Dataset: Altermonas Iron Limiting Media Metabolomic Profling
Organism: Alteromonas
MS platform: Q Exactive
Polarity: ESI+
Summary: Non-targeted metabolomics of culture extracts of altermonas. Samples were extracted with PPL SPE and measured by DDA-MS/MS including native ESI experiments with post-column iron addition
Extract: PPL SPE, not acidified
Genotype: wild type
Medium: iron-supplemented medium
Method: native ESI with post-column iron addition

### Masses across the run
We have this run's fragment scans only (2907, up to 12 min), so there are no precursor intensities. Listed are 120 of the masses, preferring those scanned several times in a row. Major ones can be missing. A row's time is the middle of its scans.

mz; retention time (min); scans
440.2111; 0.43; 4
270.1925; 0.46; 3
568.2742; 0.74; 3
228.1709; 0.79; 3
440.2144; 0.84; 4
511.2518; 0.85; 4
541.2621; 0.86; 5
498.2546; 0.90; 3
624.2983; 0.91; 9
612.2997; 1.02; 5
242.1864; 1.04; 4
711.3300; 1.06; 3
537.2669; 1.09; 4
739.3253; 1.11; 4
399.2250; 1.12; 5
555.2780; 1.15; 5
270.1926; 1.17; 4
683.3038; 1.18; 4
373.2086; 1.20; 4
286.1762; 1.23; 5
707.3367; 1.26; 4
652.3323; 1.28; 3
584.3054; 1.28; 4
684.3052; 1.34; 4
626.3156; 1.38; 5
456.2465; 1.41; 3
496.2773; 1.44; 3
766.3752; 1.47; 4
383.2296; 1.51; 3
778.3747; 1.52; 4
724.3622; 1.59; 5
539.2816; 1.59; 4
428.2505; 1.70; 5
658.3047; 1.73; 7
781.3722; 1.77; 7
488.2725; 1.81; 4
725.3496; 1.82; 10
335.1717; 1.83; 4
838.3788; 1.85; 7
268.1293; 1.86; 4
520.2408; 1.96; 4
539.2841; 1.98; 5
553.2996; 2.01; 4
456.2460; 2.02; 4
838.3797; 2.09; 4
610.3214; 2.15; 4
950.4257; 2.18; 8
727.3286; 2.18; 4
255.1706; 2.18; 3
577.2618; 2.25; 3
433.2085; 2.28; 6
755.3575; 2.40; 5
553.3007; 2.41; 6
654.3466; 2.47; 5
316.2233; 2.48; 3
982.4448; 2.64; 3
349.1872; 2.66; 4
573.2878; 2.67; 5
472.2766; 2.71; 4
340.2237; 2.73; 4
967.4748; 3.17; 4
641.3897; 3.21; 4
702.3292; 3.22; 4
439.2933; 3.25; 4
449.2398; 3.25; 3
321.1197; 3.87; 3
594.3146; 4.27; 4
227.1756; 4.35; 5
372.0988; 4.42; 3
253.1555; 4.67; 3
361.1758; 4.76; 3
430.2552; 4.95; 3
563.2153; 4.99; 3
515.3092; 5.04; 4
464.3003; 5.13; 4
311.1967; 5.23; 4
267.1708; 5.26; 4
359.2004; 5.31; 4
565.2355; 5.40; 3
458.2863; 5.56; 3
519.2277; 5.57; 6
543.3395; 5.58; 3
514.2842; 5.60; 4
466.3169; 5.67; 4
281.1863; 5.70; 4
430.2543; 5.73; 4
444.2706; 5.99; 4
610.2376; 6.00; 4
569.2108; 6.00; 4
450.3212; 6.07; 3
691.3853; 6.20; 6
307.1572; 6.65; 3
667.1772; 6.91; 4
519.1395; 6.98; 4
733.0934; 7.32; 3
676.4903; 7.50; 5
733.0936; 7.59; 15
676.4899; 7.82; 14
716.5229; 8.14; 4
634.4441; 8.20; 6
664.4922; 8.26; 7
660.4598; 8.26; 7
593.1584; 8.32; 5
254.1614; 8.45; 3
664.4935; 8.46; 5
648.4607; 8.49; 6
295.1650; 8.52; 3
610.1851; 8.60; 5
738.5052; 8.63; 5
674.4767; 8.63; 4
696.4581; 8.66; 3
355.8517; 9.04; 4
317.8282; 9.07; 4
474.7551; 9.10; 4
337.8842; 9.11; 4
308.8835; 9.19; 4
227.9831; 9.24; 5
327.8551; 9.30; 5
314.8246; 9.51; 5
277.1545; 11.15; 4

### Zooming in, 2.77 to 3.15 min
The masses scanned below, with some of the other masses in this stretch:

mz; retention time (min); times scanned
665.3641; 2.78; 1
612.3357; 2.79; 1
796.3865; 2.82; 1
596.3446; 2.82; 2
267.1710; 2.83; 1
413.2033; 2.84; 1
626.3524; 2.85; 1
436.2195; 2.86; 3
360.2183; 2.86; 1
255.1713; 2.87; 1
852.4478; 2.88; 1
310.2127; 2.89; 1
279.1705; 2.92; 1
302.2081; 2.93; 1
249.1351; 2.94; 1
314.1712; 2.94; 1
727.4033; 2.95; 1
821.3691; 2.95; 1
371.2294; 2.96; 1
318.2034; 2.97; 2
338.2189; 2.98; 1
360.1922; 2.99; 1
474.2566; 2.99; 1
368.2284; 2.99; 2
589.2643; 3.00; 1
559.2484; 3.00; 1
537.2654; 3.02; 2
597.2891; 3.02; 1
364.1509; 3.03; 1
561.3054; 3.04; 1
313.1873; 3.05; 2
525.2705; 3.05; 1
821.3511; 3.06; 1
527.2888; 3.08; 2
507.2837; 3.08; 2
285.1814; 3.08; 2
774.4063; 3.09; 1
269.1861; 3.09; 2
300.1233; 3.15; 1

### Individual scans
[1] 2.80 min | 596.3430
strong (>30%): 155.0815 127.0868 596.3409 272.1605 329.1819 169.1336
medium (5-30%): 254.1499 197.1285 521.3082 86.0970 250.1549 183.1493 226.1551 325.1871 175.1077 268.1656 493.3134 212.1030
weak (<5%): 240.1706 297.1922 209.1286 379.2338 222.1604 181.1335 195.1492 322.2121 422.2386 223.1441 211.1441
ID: Ion C27H46N7O8+, likely [M+H]+ of C27H45N7O8; structure open.
Assigned peaks: 86.0970: C5H12N+ | 127.0868: C6H11N2O+ | 155.0815: C7H11N2O2+ | 169.1336: C9H17N2O+ | 175.1077: C7H15N2O3+ | 183.1493: C10H19N2O+ | 197.1285: C10H17N2O2+ | 209.1286: C11H17N2O2+ | 212.1030: C9H14N3O3+ | 226.1551: C11H20N3O2+ | 240.1706: C12H22N3O2+ | 250.1549: C13H20N3O2+ | 254.1499: C12H20N3O3+ | 268.1656: C13H22N3O3+ | 272.1605: C12H22N3O4+ | 329.1819: C14H25N4O5+ | 493.3134: C24H41N6O5+ | 521.3082: C25H41N6O6+ | 596.3409: C27H46N7O8+ (precursor)

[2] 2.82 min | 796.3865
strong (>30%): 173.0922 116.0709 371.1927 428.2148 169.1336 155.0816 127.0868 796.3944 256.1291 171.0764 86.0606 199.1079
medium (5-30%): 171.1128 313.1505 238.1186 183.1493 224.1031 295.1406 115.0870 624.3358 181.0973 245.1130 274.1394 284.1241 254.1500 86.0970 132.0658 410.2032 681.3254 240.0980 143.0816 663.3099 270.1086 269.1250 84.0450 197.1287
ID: Fragments with one fitting formula: 173.0922 C7H13N2O3+, 171.0764 C7H11N2O3+, 155.0816 C7H11N2O2+, 143.0816 C6H11N2O2+, 132.0658 C5H10NO3+, 127.0868 C6H11N2O+, 116.0709 C5H10NO2+, 115.0870 C5H11N2O+, 86.0970 C5H12N+, 86.0606 C4H8NO+, 84.0450 C4H6NO+.

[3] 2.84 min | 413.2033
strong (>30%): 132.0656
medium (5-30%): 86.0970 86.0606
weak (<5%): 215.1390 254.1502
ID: Ion C18H29N4O7+, likely [M+H]+ of C18H28N4O7; structure open.
Assigned peaks: 86.0606: C4H8NO+ | 86.0970: C5H12N+ | 132.0656: C5H10NO3+

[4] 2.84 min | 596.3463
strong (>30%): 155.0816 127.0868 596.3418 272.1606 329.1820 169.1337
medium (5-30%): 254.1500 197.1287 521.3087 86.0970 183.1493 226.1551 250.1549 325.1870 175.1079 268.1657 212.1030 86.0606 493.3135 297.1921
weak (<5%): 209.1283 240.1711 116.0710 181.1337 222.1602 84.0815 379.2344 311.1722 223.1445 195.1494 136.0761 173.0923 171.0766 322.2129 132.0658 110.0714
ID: Fragments with one fitting formula: 155.0816 C7H11N2O2+, 127.0868 C6H11N2O+, 86.0970 C5H12N+, 86.0606 C4H8NO+.

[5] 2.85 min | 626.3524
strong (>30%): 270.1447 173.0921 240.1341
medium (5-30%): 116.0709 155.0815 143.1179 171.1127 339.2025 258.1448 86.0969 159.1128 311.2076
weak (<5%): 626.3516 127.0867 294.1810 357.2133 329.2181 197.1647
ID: Ion C28H48N7O9+, likely [M+H]+ of C28H47N7O9; structure open. Class: Polypeptides.
Assigned peaks: 86.0969: C5H12N+ | 116.0709: C5H10NO2+ | 127.0867: C6H11N2O+ | 143.1179: C7H15N2O+ | 155.0815: C7H11N2O2+ | 159.1128: C7H15N2O2+ | 171.1127: C8H15N2O2+ | 173.0921: C7H13N2O3+ | 240.1341: C11H18N3O3+ | 258.1448: C11H20N3O4+ | 270.1447: C12H20N3O4+ | 626.3516: C28H48N7O9+ (precursor)

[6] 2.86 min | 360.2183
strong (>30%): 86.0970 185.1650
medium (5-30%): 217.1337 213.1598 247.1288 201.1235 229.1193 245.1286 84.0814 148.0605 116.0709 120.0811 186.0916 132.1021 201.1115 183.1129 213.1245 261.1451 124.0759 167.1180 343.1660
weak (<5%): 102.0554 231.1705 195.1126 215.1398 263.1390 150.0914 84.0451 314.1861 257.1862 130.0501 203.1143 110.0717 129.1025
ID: Fragments with one fitting formula: 132.1021 C6H14NO2+, 124.0759 C7H10NO+, 120.0811 C8H10N+, 116.0709 C5H10NO2+, 86.0970 C5H12N+, 84.0814 C5H10N+.

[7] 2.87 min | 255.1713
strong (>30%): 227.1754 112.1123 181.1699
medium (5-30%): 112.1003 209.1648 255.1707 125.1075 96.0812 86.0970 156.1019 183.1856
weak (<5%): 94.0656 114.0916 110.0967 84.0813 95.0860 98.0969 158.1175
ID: Tentative composition C13H23N2O3+. Class: Carboxylic acids and derivatives. A better scan would help confirm this.
Assigned peaks: 84.0813: C5H10N+ | 86.0970: C5H12N+ | 94.0656: C6H8N+ | 96.0812: C6H10N+ | 110.0967: C7H12N+ | 112.1123: C7H14N+ | 114.0916: C6H12NO+ | 125.1075: C7H13N2+ | 156.1019: C8H14NO2+ | 181.1699: C11H21N2+ | 183.1856: C11H23N2+ | 209.1648: C12H21N2O+ | 227.1754: C12H23N2O2+ | 255.1707: C13H23N2O3+ (precursor)

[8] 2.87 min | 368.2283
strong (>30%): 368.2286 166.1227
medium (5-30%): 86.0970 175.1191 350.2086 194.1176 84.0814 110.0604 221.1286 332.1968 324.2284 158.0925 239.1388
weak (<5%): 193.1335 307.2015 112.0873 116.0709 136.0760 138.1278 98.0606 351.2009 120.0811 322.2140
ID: Fragments with one fitting formula: 158.0925 C6H12N3O2+, 110.0604 C6H8NO+, 86.0970 C5H12N+, 84.0814 C5H10N+. Tentative formulas, best first: C16H34NO8+, score 0.32; C17H30N5O4+, score 0.22.

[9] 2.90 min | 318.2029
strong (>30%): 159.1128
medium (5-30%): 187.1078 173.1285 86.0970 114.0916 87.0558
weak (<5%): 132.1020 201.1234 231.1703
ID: Ion C14H28N3O5+, likely [M+H]+ of C14H27N3O5; structure open. Class: Carboxylic acids and derivatives.
Assigned peaks: 86.0970: C5H12N+ | 87.0558: C3H7N2O+ | 114.0916: C6H12NO+ | 132.1020: C6H14NO2+ | 159.1128: C7H15N2O2+ | 173.1285: C8H17N2O2+ | 187.1078: C8H15N2O3+
Structure candidates for C14H27N3O5 [M+H]+, most likely first: Ser-Val-Leu, CC(C)CC(NC(=O)C(NC(=O)C(N)CO)C(C)C)C(=O)O 0.25 | Ser-Val-Ile, CCC(C)C(NC(=O)C(NC(=O)C(N)CO)C(C)C)C(=O)O 0.12 | not listed 0.63

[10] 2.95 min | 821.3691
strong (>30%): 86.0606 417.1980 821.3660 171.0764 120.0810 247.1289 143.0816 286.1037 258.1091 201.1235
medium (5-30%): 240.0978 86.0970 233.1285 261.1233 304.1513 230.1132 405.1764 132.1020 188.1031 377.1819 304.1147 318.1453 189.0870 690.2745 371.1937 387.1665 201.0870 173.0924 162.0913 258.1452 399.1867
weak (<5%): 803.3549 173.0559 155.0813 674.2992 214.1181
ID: Fragments with one fitting formula: 173.0924 C7H13N2O3+, 171.0764 C7H11N2O3+, 143.0816 C6H11N2O2+, 132.1020 C6H14NO2+, 120.0810 C8H10N+, 86.0970 C5H12N+, 86.0606 C4H8NO+.

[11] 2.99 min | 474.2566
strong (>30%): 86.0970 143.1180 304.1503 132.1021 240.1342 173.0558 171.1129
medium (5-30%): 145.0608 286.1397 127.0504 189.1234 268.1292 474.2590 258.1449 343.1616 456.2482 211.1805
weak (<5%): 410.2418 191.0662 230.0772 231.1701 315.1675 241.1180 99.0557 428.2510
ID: Ion C20H36N5O8+, likely [M+H]+ of C20H35N5O8; structure open.
Assigned peaks: 86.0970: C5H12N+ | 127.0504: C5H7N2O2+ | 132.1021: C6H14NO2+ | 143.1180: C7H15N2O+ | 145.0608: C5H9N2O3+ | 171.1129: C8H15N2O2+ | 173.0558: C6H9N2O4+ | 189.1234: C8H17N2O3+ | 211.1805: C12H23N2O+ | 240.1342: C11H18N3O3+ | 258.1449: C11H20N3O4+ | 268.1292: C12H18N3O4+ | 286.1397: C12H20N3O5+ | 304.1503: C12H22N3O6+ | 343.1616: C14H23N4O6+ | 474.2590: C20H36N5O8+ (precursor)

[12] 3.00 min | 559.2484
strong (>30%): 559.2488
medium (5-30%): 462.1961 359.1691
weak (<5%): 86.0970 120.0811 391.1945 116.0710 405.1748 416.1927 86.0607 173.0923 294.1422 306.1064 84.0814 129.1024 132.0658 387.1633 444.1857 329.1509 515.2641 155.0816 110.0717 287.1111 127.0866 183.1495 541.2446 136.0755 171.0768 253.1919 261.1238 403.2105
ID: Ion C24H36N6NaO8+, likely [M+Na]+ of C24H36N6O8; structure open. Another ion of the same compound would help confirm this.
Assigned peaks: 84.0814: C5H10N+ | 86.0607: C4H8NO+ | 86.0970: C5H12N+ | 116.0710: C5H10NO2+ | 120.0811: C8H10N+ | 129.1024: C6H13N2O+ | 132.0658: C5H10NO3+ | 173.0923: C7H13N2O3+ | 306.1064: C12H17N3NaO5+ | 444.1857: C19H27N5NaO6+ | 462.1961: C19H29N5NaO7+ | 559.2488: C24H36N6NaO8+ (precursor)

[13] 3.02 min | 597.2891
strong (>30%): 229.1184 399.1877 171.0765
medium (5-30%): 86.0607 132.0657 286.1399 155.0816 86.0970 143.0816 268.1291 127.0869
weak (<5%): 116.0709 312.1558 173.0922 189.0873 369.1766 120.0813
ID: Fragments with one fitting formula: 171.0765 C7H11N2O3+, 155.0816 C7H11N2O2+, 143.0816 C6H11N2O2+, 132.0657 C5H10NO3+, 127.0869 C6H11N2O+, 86.0970 C5H12N+, 86.0607 C4H8NO+.

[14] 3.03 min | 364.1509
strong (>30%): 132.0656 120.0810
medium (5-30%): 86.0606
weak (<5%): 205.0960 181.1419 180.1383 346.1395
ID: Ion C17H22N3O6+, likely [M+H]+ of C17H21N3O6; structure open. Class: Carboxylic acids and derivatives.
Assigned peaks: 86.0606: C4H8NO+ | 120.0810: C8H10N+ | 132.0656: C5H10NO3+
Structure candidates for C17H21N3O6 [M+H]+, most likely first: O=CNCC(=O)NC(Cc1ccccc1)C(=O)N1CC(O)CC1C(=O)O (in silico) 0.14 | O=CNC(Cc1ccccc1)C(=O)NCC(=O)N1CC(O)CC1C(=O)O (in silico) 0.03 | not listed 0.83

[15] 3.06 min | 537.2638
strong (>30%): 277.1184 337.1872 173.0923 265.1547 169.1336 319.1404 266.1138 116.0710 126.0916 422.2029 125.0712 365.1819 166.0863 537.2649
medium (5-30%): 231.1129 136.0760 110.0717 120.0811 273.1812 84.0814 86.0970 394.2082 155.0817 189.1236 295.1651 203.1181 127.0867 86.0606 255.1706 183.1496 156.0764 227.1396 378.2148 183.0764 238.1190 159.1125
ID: Elutes with scan 12, and the two masses fit one molecule, C24H36N6O8, as [M+Na]+ there and [M+H]+ here. Without that clue: Fragments with one fitting formula: 173.0923 C7H13N2O3+, 156.0764 C6H10N3O2+, 155.0817 C7H11N2O2+, 136.0760 C8H10NO+, 127.0867 C6H11N2O+, 126.0916 C7H12NO+, 125.0712 C6H9N2O+, 120.0811 C8H10N+, 116.0710 C5H10NO2+, 86.0970 C5H12N+, 86.0606 C4H8NO+, 84.0814 C5H10N+. Tentative formulas, best first: C27H41N2O7S+, score 0.23.

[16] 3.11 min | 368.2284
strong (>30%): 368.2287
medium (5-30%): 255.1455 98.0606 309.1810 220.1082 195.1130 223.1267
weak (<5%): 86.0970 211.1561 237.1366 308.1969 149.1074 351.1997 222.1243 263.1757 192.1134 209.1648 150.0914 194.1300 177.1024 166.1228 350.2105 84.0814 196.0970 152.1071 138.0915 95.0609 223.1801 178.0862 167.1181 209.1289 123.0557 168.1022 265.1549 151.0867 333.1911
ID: Fragments with one fitting formula: 167.1181 C9H15N2O+, 166.1228 C10H16NO+, 152.1071 C9H14NO+, 151.0867 C8H11N2O+, 150.0914 C9H12NO+, 149.1074 C9H13N2+, 138.0915 C8H12NO+, 123.0557 C6H7N2O+, 98.0606 C5H8NO+, 95.0609 C5H7N2+, 86.0970 C5H12N+, 84.0814 C5H10N+. Tentative formulas, best first: C17H30N5O4+, score 0.40.

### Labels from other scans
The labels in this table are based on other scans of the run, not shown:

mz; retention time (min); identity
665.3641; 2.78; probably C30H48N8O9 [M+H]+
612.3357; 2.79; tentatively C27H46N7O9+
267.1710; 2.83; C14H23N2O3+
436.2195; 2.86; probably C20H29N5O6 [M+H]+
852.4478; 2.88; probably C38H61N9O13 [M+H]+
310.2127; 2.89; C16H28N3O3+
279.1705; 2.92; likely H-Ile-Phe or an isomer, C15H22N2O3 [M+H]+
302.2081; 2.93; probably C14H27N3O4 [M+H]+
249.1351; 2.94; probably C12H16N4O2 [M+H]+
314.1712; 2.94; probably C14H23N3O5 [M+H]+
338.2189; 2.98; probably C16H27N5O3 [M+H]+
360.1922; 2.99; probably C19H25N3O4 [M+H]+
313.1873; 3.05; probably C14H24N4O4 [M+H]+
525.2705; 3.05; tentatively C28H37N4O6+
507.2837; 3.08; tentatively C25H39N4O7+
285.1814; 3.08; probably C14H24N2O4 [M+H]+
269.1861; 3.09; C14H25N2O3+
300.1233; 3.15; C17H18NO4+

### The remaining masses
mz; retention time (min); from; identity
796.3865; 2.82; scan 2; not assigned
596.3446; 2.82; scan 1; probably C27H45N7O8 [M+H]+
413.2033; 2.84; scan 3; probably C18H28N4O7 [M+H]+
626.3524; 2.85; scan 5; probably C28H47N7O9 [M+H]+
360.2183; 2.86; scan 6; not assigned
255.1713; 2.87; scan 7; tentatively C13H23N2O3+
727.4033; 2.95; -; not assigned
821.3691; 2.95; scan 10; not assigned
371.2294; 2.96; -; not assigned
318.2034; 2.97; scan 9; probably C14H27N3O5 [M+H]+
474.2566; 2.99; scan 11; probably C20H35N5O8 [M+H]+
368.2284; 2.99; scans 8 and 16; not assigned
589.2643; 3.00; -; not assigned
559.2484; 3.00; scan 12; probably C24H36N6O8 [M+Na]+
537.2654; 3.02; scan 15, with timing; probably [M+H]+ of the molecule that gives 559.2484 (C24H36N6O8)
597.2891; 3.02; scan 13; not assigned
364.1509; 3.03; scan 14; probably C17H21N3O6 [M+H]+
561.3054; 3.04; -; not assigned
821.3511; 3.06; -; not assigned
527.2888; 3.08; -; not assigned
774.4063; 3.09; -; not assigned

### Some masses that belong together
- At 3.00 min, 2 masses probably come from one molecule, C24H36N6O8: 559.2484 [M+Na]+ and 537.2654 [M+H]+.